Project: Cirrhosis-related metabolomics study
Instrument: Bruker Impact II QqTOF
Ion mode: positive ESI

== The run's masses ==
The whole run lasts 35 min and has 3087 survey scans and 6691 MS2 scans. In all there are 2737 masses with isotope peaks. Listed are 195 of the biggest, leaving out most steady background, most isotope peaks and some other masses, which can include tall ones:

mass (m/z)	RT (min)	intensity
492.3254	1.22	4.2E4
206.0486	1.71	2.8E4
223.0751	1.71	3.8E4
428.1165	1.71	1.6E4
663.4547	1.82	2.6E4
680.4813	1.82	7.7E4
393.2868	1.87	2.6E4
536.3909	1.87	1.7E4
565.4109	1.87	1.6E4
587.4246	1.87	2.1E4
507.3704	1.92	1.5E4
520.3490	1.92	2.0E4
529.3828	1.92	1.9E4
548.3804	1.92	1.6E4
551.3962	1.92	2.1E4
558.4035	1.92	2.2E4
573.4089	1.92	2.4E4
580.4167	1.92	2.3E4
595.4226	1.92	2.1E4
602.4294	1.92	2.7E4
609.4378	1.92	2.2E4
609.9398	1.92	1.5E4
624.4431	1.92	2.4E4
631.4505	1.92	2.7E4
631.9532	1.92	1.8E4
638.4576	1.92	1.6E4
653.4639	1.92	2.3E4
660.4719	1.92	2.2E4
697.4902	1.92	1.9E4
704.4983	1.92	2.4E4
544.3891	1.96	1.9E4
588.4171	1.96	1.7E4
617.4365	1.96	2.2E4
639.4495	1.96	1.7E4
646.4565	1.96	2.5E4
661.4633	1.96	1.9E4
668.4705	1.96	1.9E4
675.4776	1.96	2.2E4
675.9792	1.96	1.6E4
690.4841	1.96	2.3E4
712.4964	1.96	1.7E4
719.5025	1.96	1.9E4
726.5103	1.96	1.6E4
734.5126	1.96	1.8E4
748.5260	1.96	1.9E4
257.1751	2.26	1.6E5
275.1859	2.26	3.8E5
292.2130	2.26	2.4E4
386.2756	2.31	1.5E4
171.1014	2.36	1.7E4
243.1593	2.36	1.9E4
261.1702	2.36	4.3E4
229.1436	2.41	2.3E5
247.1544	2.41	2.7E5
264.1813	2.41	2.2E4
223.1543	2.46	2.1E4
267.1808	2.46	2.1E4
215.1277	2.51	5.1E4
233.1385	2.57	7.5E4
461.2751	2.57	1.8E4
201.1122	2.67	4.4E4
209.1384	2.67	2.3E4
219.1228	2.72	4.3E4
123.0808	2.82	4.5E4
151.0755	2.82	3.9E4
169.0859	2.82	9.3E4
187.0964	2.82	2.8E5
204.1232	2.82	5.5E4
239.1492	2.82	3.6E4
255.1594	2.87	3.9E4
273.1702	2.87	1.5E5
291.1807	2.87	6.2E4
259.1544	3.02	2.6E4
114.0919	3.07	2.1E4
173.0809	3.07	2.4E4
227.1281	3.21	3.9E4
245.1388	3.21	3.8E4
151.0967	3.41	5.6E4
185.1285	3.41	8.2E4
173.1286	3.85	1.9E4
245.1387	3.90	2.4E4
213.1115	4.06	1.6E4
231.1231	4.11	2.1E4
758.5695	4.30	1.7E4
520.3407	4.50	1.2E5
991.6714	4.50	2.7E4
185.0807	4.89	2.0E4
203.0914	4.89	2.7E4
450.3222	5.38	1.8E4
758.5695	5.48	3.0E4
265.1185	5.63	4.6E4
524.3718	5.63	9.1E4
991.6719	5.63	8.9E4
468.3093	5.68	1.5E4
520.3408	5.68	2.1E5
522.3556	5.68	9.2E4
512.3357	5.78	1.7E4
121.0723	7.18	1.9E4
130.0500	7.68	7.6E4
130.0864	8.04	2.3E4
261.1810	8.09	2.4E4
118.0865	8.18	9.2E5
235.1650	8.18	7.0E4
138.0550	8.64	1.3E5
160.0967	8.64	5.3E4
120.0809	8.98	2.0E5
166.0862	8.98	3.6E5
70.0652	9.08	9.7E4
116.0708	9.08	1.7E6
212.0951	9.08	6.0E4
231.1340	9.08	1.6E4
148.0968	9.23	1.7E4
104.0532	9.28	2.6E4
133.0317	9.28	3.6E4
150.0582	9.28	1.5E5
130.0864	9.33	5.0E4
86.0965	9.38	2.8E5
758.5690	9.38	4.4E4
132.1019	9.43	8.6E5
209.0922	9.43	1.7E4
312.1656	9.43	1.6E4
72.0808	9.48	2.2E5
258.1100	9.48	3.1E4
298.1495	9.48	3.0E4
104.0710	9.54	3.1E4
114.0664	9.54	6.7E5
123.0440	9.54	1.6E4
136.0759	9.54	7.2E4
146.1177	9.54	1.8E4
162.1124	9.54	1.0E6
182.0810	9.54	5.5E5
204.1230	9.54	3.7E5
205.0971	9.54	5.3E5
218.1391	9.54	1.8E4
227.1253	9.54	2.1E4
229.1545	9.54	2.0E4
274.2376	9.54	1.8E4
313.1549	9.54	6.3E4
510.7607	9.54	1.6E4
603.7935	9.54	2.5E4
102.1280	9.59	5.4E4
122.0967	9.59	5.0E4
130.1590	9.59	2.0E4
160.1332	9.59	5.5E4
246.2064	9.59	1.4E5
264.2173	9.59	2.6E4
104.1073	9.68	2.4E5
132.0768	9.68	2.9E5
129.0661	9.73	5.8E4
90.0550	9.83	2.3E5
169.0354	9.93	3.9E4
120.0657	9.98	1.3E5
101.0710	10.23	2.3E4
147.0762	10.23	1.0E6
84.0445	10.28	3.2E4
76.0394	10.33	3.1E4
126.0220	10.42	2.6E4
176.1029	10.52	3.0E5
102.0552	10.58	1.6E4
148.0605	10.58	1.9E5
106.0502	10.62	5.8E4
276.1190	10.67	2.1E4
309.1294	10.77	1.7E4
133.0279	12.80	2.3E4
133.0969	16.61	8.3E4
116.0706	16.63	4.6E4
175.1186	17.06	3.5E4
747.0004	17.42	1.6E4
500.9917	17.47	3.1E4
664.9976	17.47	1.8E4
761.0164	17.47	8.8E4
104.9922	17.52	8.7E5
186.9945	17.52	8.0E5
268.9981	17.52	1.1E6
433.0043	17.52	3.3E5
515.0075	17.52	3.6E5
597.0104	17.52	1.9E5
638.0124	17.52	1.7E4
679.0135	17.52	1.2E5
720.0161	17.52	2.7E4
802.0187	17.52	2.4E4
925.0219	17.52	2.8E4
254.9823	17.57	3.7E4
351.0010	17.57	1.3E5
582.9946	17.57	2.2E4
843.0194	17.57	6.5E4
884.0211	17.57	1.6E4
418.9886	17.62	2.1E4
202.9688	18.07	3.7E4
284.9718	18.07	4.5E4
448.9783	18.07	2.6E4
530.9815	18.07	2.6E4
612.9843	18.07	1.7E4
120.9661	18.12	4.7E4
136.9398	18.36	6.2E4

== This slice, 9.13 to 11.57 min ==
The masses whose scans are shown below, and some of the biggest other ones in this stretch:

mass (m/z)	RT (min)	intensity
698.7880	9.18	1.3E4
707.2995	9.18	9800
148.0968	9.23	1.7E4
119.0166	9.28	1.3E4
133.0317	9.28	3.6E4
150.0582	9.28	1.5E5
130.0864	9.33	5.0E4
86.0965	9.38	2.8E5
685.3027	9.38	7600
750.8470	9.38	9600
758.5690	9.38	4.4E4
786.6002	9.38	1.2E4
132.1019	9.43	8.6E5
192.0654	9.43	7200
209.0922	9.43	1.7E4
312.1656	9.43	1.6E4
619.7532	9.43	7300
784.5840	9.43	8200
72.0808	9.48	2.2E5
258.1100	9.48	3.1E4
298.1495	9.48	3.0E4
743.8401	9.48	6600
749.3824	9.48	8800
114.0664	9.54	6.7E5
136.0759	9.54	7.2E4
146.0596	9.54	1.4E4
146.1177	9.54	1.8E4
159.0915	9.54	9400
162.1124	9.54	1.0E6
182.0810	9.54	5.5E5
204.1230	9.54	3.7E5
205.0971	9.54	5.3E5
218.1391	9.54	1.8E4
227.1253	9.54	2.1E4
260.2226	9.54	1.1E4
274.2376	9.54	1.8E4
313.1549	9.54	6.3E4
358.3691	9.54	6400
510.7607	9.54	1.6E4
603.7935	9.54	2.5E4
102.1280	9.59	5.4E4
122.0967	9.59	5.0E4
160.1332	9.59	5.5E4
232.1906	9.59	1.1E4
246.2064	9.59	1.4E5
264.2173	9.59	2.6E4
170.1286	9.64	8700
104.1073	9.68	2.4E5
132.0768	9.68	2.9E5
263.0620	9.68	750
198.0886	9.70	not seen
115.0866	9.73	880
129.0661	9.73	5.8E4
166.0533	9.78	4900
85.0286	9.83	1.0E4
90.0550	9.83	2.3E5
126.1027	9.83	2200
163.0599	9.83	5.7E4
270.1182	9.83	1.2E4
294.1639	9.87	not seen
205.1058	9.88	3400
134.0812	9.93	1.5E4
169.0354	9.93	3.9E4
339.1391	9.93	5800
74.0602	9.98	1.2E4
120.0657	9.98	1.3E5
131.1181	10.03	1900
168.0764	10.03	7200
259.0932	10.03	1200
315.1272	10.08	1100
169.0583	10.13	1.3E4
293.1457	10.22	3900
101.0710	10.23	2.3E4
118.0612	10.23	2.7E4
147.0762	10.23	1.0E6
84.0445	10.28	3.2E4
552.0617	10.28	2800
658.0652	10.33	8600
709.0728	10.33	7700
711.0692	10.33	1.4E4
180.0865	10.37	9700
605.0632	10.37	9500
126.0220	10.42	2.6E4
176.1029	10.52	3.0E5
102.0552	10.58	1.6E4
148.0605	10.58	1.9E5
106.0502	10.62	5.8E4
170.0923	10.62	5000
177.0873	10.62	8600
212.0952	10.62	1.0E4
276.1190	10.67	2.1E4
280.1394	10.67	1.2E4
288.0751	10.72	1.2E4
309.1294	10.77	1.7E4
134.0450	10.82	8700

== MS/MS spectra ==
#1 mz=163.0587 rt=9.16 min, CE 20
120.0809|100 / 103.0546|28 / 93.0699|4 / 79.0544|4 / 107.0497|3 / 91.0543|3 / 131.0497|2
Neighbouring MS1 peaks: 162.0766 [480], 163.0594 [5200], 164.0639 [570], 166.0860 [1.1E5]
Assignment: Low-mass fragments fit 103.0546 C8H7+.

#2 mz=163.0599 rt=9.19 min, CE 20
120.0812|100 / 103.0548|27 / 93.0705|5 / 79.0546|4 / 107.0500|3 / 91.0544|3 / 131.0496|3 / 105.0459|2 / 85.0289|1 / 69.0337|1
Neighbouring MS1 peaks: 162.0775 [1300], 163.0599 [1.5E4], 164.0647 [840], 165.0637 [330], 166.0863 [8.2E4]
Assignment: Low-mass fragments fit 103.0548 C8H7+.

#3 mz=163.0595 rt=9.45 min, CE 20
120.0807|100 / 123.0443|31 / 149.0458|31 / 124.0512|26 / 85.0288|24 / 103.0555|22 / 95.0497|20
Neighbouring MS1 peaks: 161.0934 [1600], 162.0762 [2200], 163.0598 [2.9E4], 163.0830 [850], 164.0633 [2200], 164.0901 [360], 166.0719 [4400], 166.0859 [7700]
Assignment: Low-mass fragments fit 103.0555 C8H7+, 85.0288 C4H5O2+.

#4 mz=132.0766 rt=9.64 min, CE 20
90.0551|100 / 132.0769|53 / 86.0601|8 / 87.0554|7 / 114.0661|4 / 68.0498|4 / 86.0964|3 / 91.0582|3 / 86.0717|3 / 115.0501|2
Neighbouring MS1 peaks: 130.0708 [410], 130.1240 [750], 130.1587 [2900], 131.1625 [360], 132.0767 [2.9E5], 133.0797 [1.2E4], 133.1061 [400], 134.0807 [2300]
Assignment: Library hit: Creatine; C4H9N3O2; [M+H]+; NC(=N)N(C)CC(=O)O.
Annotated peaks:
87.0554: C3H7N2O+ (CH3NO lost)
90.0551: C3H8NO2+ (CH2N2 lost)
114.0661: C4H8N3O+ (H2O lost)
115.0501: C4H7N2O2+ (NH3 lost)
132.0769: C4H10N3O2+ (precursor)

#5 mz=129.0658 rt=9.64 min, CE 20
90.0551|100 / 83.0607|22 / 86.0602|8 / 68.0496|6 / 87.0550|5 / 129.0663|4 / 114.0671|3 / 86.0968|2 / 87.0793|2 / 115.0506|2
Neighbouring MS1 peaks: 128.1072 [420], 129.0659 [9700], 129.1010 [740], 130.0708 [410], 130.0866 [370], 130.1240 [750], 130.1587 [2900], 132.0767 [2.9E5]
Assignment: Ion C5H9N2O2+, likely [M+H]+ of C5H8N2O2; structure open. Likely class: Carboxylic acids and derivatives.
Possible structures for C5H8N2O2 [M+H]+ (probability):
2-Amino-4-cyanobutanoic acid, N#CCCC(N)C(=O)O: 0.07
3-methyl-4,5-dihydro-1H-pyrazole-5-carboxylic acid, CC1=NNC(C(=O)O)C1: 0.04
1,4,5,6-tetrahydropyridazine-6-carboxylic acid, O=C(O)C1CCC=NN1: 0.04
not listed: 0.85
Annotated peaks:
68.0496: C4H6N+ (CH3NO2 lost)
83.0607: C4H7N2+ (CH2O2 lost)
86.0602: C4H8NO+ (HNCO lost)
87.0550: C3H7N2O+ (C2H2O lost)
90.0551: C3H8NO2+ (C2HN lost)
129.0663: C5H9N2O2+ (precursor)

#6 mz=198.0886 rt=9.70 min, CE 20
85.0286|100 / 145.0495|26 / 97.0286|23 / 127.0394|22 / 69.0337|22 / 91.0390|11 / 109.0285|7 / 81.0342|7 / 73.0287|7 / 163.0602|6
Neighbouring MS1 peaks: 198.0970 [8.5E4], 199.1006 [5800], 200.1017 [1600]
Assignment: Low-mass fragments fit 91.0390 C3H7O3+, 85.0286 C4H5O2+, 73.0287 C3H5O2+. Candidate ion formulas, none certain: C8H12N3O3+, score 0.26; C6H17NO4P+, score 0.10.

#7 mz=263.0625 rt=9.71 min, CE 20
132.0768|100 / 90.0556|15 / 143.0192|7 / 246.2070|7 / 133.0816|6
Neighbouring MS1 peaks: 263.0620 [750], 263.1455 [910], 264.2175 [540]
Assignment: Low-mass fragments fit 90.0556 C3H8NO2+. Candidate ion formulas, none certain: C7H11N4O7+, score 0.17. The spectrum may be mixed.

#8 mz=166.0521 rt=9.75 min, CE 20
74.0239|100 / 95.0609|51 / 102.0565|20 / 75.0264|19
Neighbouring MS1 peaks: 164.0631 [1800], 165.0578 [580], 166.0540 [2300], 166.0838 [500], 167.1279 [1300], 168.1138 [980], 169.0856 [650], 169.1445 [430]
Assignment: [M+H]+ of C5H11NO3S; best candidate, uncertain: Methionine sulfoxide, C[S+]([O-])CCC(N)C(=O)O. A better scan would help confirm this.
Possible structures for C5H11NO3S [M+H]+ (probability):
Methionine sulfoxide, C[S+]([O-])CCC(N)C(=O)O: 0.62
not listed: 0.38
Annotated peaks:
74.0239: C2H4NO2+ (C3H8OS lost)

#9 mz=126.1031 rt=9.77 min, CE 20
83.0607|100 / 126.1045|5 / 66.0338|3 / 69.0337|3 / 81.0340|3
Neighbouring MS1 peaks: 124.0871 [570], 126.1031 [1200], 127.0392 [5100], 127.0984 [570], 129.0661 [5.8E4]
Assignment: Ion C6H12N3+, likely [M+H]+ of C6H11N3; structure open.
Annotated peaks:
83.0607: C4H7N2+ (C2H5N lost)

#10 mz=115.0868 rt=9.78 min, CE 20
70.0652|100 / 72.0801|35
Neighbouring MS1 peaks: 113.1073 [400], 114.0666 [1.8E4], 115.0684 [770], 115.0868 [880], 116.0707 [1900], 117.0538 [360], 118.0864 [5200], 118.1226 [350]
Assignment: Ion C5H11N2O+, likely [M+H]+ of C5H10N2O; structure open. Likely class: Carboxylic acids and derivatives.
Annotated peaks:
70.0652: C4H8N+ (CH3NO lost)
72.0801: C4H10N+ (HNCO lost)

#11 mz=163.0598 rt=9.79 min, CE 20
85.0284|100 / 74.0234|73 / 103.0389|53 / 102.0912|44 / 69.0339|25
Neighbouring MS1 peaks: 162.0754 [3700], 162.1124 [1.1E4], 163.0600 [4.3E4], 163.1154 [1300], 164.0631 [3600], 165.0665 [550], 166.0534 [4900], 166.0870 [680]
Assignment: Ion formula C6H11O5+; adduct and structure open. This ion alone may not settle the call.
Annotated peaks:
69.0339: C4H5O+ (C2H6O4 lost)
85.0284: C4H5O2+ (C2H6O3 lost)
103.0389: C4H7O3+ (C2H4O2 lost)

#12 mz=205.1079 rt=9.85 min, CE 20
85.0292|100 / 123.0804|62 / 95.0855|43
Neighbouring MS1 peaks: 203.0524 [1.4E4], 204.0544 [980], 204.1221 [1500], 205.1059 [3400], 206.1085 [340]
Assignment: Tentative composition C9H17O5+.
Possible structures for C9H16O5 [M+H]+ (probability):
2-hydroxynonanedioic acid, O=C(O)CCCCCCC(O)C(=O)O: 0.11
not listed: 0.89
Annotated peaks:
85.0292: C4H5O2+
95.0855: C7H11+
123.0804: C8H11O+

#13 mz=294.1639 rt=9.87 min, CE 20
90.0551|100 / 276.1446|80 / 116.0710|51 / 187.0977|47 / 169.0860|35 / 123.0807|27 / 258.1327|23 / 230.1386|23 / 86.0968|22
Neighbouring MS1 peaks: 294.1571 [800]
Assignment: Low-mass fragments fit 90.0551 C3H8NO2+, 86.0968 C5H12N+.

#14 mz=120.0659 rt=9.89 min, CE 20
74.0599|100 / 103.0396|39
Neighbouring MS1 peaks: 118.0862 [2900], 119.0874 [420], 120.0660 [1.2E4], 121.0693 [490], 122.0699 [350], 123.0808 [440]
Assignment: Ion C4H10NO3+, likely [M+H]+ of C4H9NO3; structure open. A better scan would help confirm this.
Possible structures for C4H9NO3 [M+H]+ (probability):
threonine, CC(O)C(N)C(=O)O: 0.29
alpha-Methylserine, CC(N)(CO)C(=O)O: 0.08
2,2-dihydroxy-N-methylpropanamide, CNC(=O)C(C)(O)O: 0.05
not listed: 0.58
Annotated peaks:
74.0599: C3H8NO+ (CH2O2 lost)
103.0396: C4H7O3+ (NH3 lost)

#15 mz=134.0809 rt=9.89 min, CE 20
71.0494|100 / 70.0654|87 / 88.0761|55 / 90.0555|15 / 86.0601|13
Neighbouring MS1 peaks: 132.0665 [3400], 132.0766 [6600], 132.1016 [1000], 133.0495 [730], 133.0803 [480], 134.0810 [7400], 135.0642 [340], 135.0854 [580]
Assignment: Likely NC(CCCO)C(=O)O (C5H11NO3, [M+H]+).
Possible structures for C5H11NO3 [M+H]+ (probability):
NC(CCCO)C(=O)O: 0.74
not listed: 0.26
Annotated peaks:
70.0654: C4H8N+ (CH2O2 + H2O lost)
71.0494: C4H7O+ (CH5NO2 lost)
86.0601: C4H8NO+ (CH4O2 lost)
88.0761: C4H10NO+ (CH2O2 lost)
90.0555: C3H8NO2+ (C2H4O lost)

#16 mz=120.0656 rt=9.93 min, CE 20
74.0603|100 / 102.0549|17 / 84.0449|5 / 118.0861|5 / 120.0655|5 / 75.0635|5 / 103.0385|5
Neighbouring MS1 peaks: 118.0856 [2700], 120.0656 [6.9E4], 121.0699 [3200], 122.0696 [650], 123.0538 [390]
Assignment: Ion formula C4H10NO3+; adduct and structure open.
Annotated peaks:
74.0603: C3H8NO+ (CH2O2 lost)
84.0449: C4H6NO+ (2 H2O lost)
102.0549: C4H8NO2+ (H2O lost)
103.0385: C4H7O3+ (NH3 lost)
120.0655: C4H10NO3+ (precursor)

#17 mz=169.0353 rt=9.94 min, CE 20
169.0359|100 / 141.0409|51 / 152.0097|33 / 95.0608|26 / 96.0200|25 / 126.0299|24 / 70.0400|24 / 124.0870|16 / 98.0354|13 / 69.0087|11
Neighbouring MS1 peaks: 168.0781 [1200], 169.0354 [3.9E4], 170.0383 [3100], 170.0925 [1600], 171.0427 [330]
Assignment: C5H4N4O3, seen as [M+H]+. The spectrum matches Uric acid, O=c1[nH]c(=O)c2[nH]c(=O)[nH]c2[nH]1 (MSI level 2).
Annotated peaks:
69.0087: C2HN2O+
96.0200: C3H2N3O+ (C2H3NO2 lost)
98.0354: C3H4N3O+ (C2HNO2 lost)
126.0299: C4H4N3O2+ (HNCO lost)
141.0409: C4H5N4O2+ (CO lost)
169.0359: C5H5N4O3+ (precursor)

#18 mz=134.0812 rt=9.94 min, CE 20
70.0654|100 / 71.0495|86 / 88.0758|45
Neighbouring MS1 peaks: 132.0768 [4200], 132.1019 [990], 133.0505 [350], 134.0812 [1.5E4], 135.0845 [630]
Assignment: Likely NC(CCCO)C(=O)O (C5H11NO3, [M+H]+). Likely class: Carboxylic acids and derivatives.
Possible structures for C5H11NO3 [M+H]+ (probability):
NC(CCCO)C(=O)O: 0.74
not listed: 0.26
Annotated peaks:
70.0654: C4H8N+ (CH2O2 + H2O lost)
71.0495: C4H7O+ (CH5NO2 lost)
88.0758: C4H10NO+ (CH2O2 lost)

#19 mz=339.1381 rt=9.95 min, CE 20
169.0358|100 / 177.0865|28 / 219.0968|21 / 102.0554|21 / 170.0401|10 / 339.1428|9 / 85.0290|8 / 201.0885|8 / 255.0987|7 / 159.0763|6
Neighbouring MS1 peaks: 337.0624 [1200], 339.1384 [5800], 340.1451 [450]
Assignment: Mass differences fit C6H10O5 to 177.0865. Low-mass fragments fit 102.0554 C4H8NO2+, 85.0290 C4H5O2+.

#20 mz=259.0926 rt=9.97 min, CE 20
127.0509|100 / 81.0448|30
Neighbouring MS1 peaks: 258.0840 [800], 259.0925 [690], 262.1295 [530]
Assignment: Ion C10H15N2O6+, likely [M+H]+ of C10H14N2O6; structure open.
Possible structures for C10H14N2O6 [M+H]+ (probability):
Imidazoleacetic acid riboside, O=C(O)Cc1cn(C2OC(CO)C(O)C2O)cn1: 0.45
not listed: 0.55
Annotated peaks:
81.0448: C4H5N2+
127.0509: C5H7N2O2+

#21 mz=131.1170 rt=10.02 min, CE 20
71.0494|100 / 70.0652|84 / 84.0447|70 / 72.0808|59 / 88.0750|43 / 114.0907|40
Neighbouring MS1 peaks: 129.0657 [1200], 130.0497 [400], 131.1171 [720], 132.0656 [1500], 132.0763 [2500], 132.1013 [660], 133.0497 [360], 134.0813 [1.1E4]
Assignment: Ion C6H15N2O+, likely [M+H]+ of C6H14N2O; structure open.
Annotated peaks:
70.0652: C4H8N+ (C2H7NO lost)
71.0494: C4H7O+ (C2H8N2 lost)
72.0808: C4H10N+ (C2H5NO lost)
88.0750: C4H10NO+ (C2H5N lost)
114.0907: C6H12NO+ (NH3 lost)

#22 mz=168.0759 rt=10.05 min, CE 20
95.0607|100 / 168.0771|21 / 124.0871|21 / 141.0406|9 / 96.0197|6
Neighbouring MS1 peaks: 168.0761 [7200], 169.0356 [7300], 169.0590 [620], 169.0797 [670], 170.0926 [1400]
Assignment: Likely Spinacine, O=C(O)C1Cc2[nH]cnc2CN1 (C7H9N3O2, [M+H]+).
Possible structures for C7H9N3O2 [M+H]+ (probability):
Spinacine, O=C(O)C1Cc2[nH]cnc2CN1: 0.73
not listed: 0.27
Annotated peaks:
95.0607: C5H7N2+ (C2H3NO2 lost)
96.0197: C3H2N3O+ (C4H8O lost)
124.0871: C6H10N3+ (CO2 lost)
168.0771: C7H10N3O2+ (precursor)

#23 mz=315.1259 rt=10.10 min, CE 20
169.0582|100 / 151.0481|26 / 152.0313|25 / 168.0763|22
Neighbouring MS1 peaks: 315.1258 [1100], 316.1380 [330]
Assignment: Ion formula C10H20N4NaO6+; adduct and structure open. Likely class: Carboxylic acids and derivatives.
Annotated peaks:
151.0481: C5H8N2NaO2+

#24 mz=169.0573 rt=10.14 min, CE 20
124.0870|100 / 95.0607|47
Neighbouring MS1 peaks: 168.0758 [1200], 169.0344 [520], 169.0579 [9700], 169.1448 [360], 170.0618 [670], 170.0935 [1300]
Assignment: Ion formula C5H10N2NaO3+; adduct and structure open. This ion alone may not settle the call. Much of the strong signal is not assigned to this ion.

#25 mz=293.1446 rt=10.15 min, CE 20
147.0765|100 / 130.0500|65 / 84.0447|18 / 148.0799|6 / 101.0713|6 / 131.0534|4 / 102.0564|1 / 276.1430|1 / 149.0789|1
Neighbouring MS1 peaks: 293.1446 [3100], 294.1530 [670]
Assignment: Ion formula C10H21N4O6+; adduct and structure open.
Annotated peaks:
84.0447: C4H6NO+
101.0713: C4H9N2O+
130.0500: C5H8NO3+
147.0765: C5H11N2O3+

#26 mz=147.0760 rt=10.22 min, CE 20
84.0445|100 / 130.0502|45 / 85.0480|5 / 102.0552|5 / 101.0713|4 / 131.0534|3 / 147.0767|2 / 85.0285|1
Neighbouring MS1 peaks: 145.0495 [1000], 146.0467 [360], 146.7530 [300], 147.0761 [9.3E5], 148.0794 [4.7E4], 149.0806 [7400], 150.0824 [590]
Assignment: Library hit: Glutamine; C5H10N2O3; [M+H]+; N=C(O)CCC(N)C(=O)O.
Annotated peaks:
84.0445: C4H6NO+ (CH5NO2 lost)
85.0285: C4H5O2+ (CH6N2O lost)
101.0713: C4H9N2O+ (CH2O2 lost)
102.0552: C4H8NO2+ (CH3NO lost)
130.0502: C5H8NO3+ (NH3 lost)
147.0767: C5H11N2O3+ (precursor)

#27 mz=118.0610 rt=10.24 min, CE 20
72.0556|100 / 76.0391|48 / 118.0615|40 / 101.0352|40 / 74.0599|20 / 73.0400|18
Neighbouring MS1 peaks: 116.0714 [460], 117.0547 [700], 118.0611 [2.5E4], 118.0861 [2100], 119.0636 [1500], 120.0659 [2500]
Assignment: Ion C3H8N3O2+, likely [M+H]+ of C3H7N3O2; structure open.
Annotated peaks:
73.0400: C2H5N2O+ (CH3NO lost)
76.0391: C2H6NO2+ (CH2N2 lost)
101.0352: C3H5N2O2+ (NH3 lost)
118.0615: C3H8N3O2+ (precursor)

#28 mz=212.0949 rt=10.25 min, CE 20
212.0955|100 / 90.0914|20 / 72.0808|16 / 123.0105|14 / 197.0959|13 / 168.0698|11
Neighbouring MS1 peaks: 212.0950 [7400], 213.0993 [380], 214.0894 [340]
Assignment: Ion formula C7H18NO4S+; adduct and structure open. Likely class: Organic sulfonic acids and derivatives.
Annotated peaks:
72.0808: C4H10N+
90.0914: C4H12NO+
123.0105: C3H7O3S+ (C4H11NO lost)
168.0698: C5H14NO3S+ (C2H4O lost)
212.0955: C7H18NO4S+ (precursor)

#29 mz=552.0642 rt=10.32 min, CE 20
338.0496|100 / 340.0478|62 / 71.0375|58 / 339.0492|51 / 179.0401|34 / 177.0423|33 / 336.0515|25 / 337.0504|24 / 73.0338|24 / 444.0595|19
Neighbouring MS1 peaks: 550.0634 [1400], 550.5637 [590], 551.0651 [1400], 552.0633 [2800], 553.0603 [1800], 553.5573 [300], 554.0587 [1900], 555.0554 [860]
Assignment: Candidate ion formulas, none certain: C14H24N3O16P2+, score 0.13.

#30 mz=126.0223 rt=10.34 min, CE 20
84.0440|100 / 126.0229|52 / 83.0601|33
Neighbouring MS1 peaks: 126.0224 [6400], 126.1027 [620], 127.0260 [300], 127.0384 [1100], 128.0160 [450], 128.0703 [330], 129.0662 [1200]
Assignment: Ion formula C2H8NO3S+; adduct and structure open. A better scan would help confirm this. Much of the strong signal is not assigned to this ion.

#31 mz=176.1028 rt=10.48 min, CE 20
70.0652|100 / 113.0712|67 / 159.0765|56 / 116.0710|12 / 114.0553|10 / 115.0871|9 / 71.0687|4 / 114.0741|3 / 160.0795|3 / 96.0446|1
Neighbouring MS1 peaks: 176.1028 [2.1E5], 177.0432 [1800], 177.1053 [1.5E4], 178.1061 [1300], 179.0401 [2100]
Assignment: Citrulline, C6H13N3O3, [M+H]+, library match (level 2). SMILES NC(=O)NCCCC(N)C(=O)O A positional isomer or stereoisomer could give the same spectrum.
Annotated peaks:
70.0652: C4H8N+
113.0712: C5H9N2O+ (CH5NO2 lost)
114.0553: C5H8NO2+ (CH6N2O lost)
115.0871: C5H11N2O+ (CH3NO2 lost)
116.0710: C5H10NO2+ (piece *CCCC(N)C(=O)O)
159.0765: C6H11N2O3+ (NH3 lost)

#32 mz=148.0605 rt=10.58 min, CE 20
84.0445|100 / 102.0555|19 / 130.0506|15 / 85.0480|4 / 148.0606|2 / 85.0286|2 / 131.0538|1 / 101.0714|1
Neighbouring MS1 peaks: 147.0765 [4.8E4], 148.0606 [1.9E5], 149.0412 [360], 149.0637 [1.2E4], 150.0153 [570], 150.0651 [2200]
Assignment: [M+H]+, C5H9NO4, NC(CCC(=O)O)C(=O)O, glutamic acid [level 2] Stereochemistry is not determined.
Annotated peaks:
84.0445: C4H6NO+ (CH2O2 + H2O lost)
85.0286: C4H5O2+ (CH5NO2 lost)
102.0555: C4H8NO2+ (CH2O2 lost)
130.0506: C5H8NO3+ (H2O lost)
148.0606: C5H10NO4+ (precursor)

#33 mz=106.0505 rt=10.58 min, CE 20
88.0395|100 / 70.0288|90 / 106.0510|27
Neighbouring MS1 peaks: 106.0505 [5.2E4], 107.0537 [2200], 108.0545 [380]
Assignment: Likely SERINE, NC(CO)C(=O)O (C3H7NO3, [M+H]+).
Possible structures for C3H7NO3 [M+H]+ (probability):
SERINE, NC(CO)C(=O)O: 0.75
not listed: 0.25
Annotated peaks:
70.0288: C3H4NO+ (2 H2O lost)
88.0395: C3H6NO2+ (H2O lost)
106.0510: C3H8NO3+ (precursor)

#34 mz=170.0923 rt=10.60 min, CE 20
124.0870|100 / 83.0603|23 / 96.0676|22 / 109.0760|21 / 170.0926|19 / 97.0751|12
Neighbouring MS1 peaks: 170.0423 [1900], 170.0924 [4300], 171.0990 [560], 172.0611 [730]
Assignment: Ion C7H12N3O2+, likely [M+H]+ of C7H11N3O2; structure open.
Possible structures for C7H11N3O2 [M+H]+ (probability):
1-Methyl-L-histidine, Cn1cnc(CC(N)C(=O)O)c1: 0.40
3-methylhistidine, Cn1cncc1CC(N)C(=O)O: 0.29
not listed: 0.31
Annotated peaks:
83.0603: C4H7N2+ (C3H5NO2 lost)
97.0751: C5H9N2+ (C2H3NO2 lost)
109.0760: C6H9N2+ (CH3NO2 lost)
124.0870: C6H10N3+ (CH2O2 lost)
170.0926: C7H12N3O2+ (precursor)

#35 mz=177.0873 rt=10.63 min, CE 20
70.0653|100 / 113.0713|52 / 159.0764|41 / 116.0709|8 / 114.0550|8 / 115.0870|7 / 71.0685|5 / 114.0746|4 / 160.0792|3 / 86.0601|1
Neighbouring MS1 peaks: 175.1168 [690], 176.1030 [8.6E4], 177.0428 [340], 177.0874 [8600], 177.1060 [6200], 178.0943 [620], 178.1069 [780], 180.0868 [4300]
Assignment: [M+H]+ of C6H12N2O4; best candidate, uncertain: 2-amino-5-(carboxyamino)pentanoic acid, NC(CCCNC(=O)O)C(=O)O.
Possible structures for C6H12N2O4 [M+H]+ (probability):
2-amino-5-(carboxyamino)pentanoic acid, NC(CCCNC(=O)O)C(=O)O: 0.63
[3-(carboxyamino)-2-methylpropyl]carbamic acid, CC(CNC(=O)O)CNC(=O)O: 0.03
not listed: 0.34
Annotated peaks:
70.0653: C4H8N+
113.0713: C5H9N2O+ (CH2O2 + H2O lost)
114.0550: C5H8NO2+ (CH5NO2 lost)
115.0870: C5H11N2O+ (CH2O3 lost)
116.0709: C5H10NO2+ (CH3NO2 lost)
159.0764: C6H11N2O3+ (H2O lost)

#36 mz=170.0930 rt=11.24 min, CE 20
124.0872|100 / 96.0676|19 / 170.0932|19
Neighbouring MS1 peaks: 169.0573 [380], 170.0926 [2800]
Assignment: Ion C7H12N3O2+, likely [M+H]+ of C7H11N3O2; structure open.
Possible structures for C7H11N3O2 [M+H]+ (probability):
1-Methyl-L-histidine, Cn1cnc(CC(N)C(=O)O)c1: 0.24
3-methylhistidine, Cn1cncc1CC(N)C(=O)O: 0.20
not listed: 0.56
Annotated peaks:
124.0872: C6H10N3+ (CH2O2 lost)
170.0932: C7H12N3O2+ (precursor)

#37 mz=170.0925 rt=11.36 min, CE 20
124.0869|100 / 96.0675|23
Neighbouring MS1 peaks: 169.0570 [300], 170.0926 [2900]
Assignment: Ion C7H12N3O2+, likely [M+H]+ of C7H11N3O2; structure open.
Possible structures for C7H11N3O2 [M+H]+ (probability):
1-Methyl-L-histidine, Cn1cnc(CC(N)C(=O)O)c1: 0.24
3-methylhistidine, Cn1cncc1CC(N)C(=O)O: 0.20
not listed: 0.56
Annotated peaks:
124.0869: C6H10N3+ (CH2O2 lost)

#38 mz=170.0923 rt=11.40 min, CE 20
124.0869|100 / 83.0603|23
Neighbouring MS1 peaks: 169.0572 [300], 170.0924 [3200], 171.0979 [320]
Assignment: Ion C7H12N3O2+, likely [M+H]+ of C7H11N3O2; structure open.
Possible structures for C7H11N3O2 [M+H]+ (probability):
1-Methyl-L-histidine, Cn1cnc(CC(N)C(=O)O)c1: 0.11
not listed: 0.89
Annotated peaks:
83.0603: C4H7N2+ (C3H5NO2 lost)
124.0869: C6H10N3+ (CH2O2 lost)

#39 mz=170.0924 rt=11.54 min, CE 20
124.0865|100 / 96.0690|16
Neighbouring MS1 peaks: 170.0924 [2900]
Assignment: Ion C7H12N3O2+, likely [M+H]+ of C7H11N3O2; structure open.
Possible structures for C7H11N3O2 [M+H]+ (probability):
1-Methyl-L-histidine, Cn1cnc(CC(N)C(=O)O)c1: 0.24
3-methylhistidine, Cn1cncc1CC(N)C(=O)O: 0.20
not listed: 0.56
Annotated peaks:
124.0865: C6H10N3+ (CH2O2 lost)

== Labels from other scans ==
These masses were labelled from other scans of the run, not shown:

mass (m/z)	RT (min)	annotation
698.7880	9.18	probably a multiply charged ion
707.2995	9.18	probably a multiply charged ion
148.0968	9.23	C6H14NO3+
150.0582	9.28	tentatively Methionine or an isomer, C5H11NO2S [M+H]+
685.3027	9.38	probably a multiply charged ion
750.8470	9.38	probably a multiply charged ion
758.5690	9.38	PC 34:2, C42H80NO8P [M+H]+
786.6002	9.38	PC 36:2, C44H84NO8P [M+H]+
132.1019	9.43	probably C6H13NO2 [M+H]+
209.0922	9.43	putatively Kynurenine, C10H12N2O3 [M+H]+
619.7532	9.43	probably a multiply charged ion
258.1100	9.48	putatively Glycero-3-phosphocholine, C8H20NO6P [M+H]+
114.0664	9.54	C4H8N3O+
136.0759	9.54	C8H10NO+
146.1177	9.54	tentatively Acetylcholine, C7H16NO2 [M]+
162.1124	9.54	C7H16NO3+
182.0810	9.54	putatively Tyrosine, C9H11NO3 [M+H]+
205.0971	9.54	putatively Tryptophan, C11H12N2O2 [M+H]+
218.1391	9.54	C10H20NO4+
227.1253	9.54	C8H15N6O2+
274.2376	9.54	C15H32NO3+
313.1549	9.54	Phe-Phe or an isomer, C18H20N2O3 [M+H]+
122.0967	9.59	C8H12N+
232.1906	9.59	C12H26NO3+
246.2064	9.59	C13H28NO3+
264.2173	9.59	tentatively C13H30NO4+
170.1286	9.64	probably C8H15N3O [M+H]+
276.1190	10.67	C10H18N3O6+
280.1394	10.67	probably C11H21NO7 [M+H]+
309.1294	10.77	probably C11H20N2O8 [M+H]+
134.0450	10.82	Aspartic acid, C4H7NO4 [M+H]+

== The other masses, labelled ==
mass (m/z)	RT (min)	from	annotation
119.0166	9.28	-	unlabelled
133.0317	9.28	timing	probably [M+H-NH3]+ of the molecule that gives 150.0582 (tentatively Methionine or an isomer)
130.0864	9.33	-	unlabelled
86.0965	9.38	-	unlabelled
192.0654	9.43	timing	probably [M+H-NH3]+ of the molecule that gives 209.0922 (putatively Kynurenine)
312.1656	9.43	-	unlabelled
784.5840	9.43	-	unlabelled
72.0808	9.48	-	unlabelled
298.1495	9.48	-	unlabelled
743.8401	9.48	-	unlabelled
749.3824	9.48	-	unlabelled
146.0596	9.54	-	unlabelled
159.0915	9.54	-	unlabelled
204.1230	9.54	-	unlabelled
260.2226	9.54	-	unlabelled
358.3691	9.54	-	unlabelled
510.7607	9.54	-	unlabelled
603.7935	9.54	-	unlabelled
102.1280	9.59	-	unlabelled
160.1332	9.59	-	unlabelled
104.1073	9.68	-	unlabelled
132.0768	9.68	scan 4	putatively Creatine, C4H9N3O2 [M+H]+
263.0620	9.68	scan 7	unlabelled
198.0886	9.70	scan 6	unlabelled
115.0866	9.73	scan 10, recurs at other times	probably C5H10N2O [M+H]+ (perhaps background, or a peak's tail)
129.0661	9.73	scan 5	probably C5H8N2O2 [M+H]+
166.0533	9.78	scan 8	tentatively Methionine sulfoxide, C5H11NO3S [M+H]+
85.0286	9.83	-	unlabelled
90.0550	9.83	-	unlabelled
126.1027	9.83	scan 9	probably C6H11N3 [M+H]+
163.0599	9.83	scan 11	probably C6H11O5+
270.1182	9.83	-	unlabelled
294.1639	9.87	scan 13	unlabelled
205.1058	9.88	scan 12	tentatively C9H17O5+
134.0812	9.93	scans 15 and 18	likely NC(CCCO)C(=O)O, C5H11NO3 [M+H]+
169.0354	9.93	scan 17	putatively Uric acid, C5H4N4O3 [M+H]+
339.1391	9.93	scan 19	unlabelled
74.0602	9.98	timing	probably an in-source fragment of the molecule that gives 120.0657 (C4H9NO3)
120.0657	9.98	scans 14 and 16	probably C4H9NO3 [M+H]+
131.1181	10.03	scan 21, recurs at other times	probably C6H14N2O [M+H]+ (perhaps background, or a peak's tail)
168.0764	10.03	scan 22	likely Spinacine, C7H9N3O2 [M+H]+
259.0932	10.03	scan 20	probably C10H14N2O6 [M+H]+
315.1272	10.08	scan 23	C10H20N4NaO6+
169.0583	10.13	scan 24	probably C5H10N2NaO3+ (the spectrum may be mixed)
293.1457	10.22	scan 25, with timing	probably [2M+H]+ of the molecule that gives 147.0762 (putatively Glutamine)
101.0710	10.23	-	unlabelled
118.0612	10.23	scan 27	probably C3H7N3O2 [M+H]+
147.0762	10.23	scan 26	putatively Glutamine, C5H10N2O3 [M+H]+
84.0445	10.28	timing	probably an in-source fragment of the molecule that gives 147.0762 (putatively Glutamine)
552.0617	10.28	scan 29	unlabelled
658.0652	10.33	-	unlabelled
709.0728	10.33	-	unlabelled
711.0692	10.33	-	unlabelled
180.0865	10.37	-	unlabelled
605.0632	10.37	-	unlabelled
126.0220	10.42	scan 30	probably C2H8NO3S+ (the spectrum may be mixed)
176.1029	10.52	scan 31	putatively Citrulline, C6H13N3O3 [M+H]+
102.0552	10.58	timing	probably an in-source fragment of the molecule that gives 148.0605 (putatively glutamic acid)
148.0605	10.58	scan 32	putatively glutamic acid, C5H9NO4 [M+H]+
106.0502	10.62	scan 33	likely SERINE, C3H7NO3 [M+H]+
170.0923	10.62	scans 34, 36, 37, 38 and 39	probably C7H11N3O2 [M+H]+
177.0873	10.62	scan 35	tentatively 2-amino-5-(carboxyamino)pentanoic acid, C6H12N2O4 [M+H]+
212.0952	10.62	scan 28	C7H18NO4S+
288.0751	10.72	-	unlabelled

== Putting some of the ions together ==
- At 9.28 min, 2 masses probably come from one molecule, tentatively Methionine or an isomer (C5H11NO2S): 150.0582 [M+H]+ and 133.0317 [M+H-NH3]+.
- At 9.43 min, 2 masses probably come from one molecule, putatively Kynurenine (C10H12N2O3): 209.0922 [M+H]+ and 192.0654 [M+H-NH3]+.
- At 9.98 min, 2 masses probably come from one molecule, C4H9NO3: 120.0657 [M+H]+ and 74.0602 fragment.
- At 10.23 min, 3 masses probably come from one molecule, putatively Glutamine (C5H10N2O3): 147.0762 [M+H]+, 293.1457 [2M+H]+ and 84.0445 fragment.
- At 10.58 min, 2 masses probably come from one molecule, putatively glutamic acid (C5H9NO4): 148.0605 [M+H]+ and 102.0552 fragment.